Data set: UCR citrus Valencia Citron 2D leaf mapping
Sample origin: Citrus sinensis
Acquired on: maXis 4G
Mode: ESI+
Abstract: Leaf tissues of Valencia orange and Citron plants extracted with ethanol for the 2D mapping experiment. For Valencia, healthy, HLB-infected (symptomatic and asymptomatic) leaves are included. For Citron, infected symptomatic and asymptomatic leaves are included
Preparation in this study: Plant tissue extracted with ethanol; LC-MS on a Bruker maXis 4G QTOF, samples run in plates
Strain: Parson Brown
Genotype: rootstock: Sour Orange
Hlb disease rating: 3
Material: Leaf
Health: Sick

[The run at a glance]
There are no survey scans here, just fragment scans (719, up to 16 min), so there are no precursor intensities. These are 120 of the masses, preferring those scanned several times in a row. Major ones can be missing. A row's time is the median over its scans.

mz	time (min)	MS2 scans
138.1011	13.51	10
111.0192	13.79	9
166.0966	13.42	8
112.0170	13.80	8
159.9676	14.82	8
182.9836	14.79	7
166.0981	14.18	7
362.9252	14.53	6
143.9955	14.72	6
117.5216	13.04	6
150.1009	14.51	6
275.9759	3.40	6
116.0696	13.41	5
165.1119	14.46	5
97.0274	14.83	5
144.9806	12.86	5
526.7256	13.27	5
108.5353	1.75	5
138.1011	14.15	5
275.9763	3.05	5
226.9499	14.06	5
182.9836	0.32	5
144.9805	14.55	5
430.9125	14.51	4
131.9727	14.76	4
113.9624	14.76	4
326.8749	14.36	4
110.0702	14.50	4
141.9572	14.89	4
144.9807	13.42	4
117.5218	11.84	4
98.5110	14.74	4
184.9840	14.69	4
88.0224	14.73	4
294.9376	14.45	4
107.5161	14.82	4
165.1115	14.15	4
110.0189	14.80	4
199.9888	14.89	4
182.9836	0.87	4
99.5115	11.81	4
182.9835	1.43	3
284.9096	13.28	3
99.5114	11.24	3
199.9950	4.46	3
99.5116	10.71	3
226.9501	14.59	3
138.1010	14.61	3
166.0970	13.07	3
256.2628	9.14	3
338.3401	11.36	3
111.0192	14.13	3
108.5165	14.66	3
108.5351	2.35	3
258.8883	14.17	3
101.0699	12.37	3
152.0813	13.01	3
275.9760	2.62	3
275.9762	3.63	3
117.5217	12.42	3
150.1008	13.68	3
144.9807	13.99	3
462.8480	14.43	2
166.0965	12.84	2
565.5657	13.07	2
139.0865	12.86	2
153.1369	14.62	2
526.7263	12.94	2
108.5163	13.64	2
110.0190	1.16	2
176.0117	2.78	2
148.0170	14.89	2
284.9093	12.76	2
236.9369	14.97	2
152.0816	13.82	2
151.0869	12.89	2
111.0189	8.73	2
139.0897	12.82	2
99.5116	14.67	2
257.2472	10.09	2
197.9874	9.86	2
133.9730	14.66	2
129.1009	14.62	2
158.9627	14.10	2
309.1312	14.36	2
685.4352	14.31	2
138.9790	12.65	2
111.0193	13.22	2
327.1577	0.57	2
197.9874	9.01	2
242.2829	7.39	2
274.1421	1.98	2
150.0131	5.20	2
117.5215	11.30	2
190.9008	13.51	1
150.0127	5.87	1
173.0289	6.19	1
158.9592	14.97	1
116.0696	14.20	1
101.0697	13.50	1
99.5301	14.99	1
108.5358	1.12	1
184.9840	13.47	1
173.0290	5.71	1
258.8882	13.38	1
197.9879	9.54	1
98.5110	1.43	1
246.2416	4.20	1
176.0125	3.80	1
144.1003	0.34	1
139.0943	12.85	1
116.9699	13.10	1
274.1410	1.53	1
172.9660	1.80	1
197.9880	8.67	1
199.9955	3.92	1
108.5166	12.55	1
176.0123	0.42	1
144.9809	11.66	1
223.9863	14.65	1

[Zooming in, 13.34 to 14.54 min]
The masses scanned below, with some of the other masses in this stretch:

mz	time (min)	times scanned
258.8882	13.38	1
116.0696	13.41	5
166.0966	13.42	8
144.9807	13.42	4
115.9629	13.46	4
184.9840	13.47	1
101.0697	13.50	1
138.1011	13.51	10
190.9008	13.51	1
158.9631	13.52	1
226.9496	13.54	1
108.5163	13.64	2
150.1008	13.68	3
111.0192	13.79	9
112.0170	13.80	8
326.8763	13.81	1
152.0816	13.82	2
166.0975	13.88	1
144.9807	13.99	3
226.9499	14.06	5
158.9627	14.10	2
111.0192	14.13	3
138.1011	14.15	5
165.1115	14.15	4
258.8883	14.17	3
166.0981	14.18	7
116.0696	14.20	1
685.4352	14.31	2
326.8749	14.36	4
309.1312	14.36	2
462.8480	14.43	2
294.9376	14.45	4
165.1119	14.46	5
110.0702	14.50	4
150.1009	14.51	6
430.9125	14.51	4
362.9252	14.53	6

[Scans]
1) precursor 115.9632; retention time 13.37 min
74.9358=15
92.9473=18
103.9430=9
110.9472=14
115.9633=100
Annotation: Reads as inorganic or metal-containing ion. A better scan would help confirm this.

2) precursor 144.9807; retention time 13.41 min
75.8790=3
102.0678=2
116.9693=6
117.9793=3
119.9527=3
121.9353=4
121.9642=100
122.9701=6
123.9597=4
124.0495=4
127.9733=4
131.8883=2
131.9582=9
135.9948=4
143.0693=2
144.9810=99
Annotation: Reads as inorganic or metal-containing ion.

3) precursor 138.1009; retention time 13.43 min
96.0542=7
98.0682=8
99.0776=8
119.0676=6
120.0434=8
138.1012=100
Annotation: Best ion formula, uncertain: C5H13N3Na+. A better scan would help confirm this.

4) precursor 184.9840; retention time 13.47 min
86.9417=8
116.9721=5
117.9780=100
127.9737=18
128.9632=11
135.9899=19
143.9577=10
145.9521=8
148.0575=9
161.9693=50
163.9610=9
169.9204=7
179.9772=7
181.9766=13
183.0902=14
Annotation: Reads as inorganic or metal-containing ion.

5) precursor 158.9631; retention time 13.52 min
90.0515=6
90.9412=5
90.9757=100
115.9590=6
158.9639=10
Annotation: Reads as salt cluster ion. A better scan would help confirm this.

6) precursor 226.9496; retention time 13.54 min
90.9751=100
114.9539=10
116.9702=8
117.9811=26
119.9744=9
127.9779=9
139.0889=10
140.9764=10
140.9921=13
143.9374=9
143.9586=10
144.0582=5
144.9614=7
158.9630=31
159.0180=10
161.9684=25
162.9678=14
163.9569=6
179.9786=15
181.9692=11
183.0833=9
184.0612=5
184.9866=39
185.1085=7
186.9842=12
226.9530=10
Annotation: Reads as salt cluster ion.

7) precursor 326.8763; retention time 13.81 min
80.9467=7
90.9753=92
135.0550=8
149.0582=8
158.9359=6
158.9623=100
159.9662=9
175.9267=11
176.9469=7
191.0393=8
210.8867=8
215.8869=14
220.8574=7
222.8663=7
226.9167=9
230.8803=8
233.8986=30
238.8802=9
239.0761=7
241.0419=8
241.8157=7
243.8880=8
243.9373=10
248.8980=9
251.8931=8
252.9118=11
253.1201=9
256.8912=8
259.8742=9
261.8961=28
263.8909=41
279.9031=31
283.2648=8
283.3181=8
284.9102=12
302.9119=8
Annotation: Reads as salt cluster ion (C2H4O4Cl2F3Na3K+). A better scan would help confirm this.

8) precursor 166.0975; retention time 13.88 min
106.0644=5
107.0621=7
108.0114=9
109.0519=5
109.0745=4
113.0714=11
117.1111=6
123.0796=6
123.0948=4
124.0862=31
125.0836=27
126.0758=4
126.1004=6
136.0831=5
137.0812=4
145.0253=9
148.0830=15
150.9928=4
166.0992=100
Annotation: Precursor loses C2H2O to 124.0862. No confident formula. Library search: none.

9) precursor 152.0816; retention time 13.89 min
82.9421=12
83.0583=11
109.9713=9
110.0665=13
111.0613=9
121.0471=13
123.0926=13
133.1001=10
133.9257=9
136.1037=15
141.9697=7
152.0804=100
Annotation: Best ion formula, uncertain: C7H10N3O+. A better scan would help confirm this.

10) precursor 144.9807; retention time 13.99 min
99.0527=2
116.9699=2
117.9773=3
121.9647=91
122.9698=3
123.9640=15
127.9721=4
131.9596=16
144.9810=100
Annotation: Reads as inorganic or metal-containing ion.

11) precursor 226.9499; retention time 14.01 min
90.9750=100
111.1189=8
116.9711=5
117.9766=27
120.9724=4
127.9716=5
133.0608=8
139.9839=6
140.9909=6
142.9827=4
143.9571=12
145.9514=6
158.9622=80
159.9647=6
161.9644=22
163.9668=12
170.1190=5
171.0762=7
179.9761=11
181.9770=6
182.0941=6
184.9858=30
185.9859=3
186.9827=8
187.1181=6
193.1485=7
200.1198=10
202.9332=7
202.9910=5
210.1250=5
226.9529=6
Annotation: Reads as salt cluster ion. A better scan would help confirm this.

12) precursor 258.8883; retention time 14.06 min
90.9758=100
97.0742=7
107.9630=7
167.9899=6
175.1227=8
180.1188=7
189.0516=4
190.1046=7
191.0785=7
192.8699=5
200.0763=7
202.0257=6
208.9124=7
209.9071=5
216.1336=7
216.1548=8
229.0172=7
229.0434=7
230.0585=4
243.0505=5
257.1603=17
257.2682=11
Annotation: Reads as salt cluster ion (CH5O4Cl2Na3K+). A better scan would help confirm this.

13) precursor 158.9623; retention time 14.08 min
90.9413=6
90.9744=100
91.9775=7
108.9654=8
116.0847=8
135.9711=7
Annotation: Reads as salt cluster ion. A better scan would help confirm this.

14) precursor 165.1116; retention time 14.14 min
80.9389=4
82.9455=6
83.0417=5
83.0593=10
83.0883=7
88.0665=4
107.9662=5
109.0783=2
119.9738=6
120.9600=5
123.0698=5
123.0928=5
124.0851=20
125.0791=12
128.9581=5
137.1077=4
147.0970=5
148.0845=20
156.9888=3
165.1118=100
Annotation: Precursor loses NH3 to 148.0845. No confident formula. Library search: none.

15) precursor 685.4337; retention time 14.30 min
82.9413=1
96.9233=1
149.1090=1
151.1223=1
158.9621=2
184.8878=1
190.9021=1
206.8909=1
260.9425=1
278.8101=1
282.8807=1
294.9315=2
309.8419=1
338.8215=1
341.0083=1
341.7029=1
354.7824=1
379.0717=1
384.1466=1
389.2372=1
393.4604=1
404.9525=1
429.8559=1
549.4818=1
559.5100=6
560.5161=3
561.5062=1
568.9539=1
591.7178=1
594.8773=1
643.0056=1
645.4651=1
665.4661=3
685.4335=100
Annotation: Composition C42H63NaO4P+; not identified further. This ion alone may not settle the call.

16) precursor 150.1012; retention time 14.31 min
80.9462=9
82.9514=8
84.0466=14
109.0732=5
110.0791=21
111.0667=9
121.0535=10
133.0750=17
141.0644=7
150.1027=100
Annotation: Best ion formula, uncertain: C8H12N3+. A better scan would help confirm this.

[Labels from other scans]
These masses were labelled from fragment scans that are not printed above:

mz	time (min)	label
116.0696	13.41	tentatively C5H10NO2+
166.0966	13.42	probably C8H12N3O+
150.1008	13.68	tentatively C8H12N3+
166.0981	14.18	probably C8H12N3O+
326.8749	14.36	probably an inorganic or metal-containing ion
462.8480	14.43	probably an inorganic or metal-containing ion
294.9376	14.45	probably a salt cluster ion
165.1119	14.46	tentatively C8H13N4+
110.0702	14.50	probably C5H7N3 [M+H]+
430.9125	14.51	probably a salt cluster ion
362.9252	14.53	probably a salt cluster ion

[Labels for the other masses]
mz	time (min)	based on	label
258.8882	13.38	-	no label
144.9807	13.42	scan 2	probably an inorganic or metal-containing ion
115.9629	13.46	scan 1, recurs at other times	probably an inorganic or metal-containing ion (perhaps background, or a peak's tail)
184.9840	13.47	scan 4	probably an inorganic or metal-containing ion
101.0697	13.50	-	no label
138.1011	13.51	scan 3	tentatively C5H13N3Na+
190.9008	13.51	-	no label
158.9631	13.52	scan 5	probably a salt cluster ion
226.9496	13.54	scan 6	probably a salt cluster ion
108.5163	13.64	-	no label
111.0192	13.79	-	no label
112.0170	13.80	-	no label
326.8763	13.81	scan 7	probably a salt cluster ion
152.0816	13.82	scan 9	tentatively C7H10N3O+
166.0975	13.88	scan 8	no label
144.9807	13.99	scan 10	probably an inorganic or metal-containing ion
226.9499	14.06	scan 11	probably a salt cluster ion
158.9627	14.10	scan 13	probably a salt cluster ion
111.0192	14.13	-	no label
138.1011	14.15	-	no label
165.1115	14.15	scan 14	no label
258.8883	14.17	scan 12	probably a salt cluster ion
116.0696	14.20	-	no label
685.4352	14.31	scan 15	probably C42H63NaO4P+
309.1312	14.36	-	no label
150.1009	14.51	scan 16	tentatively C8H12N3+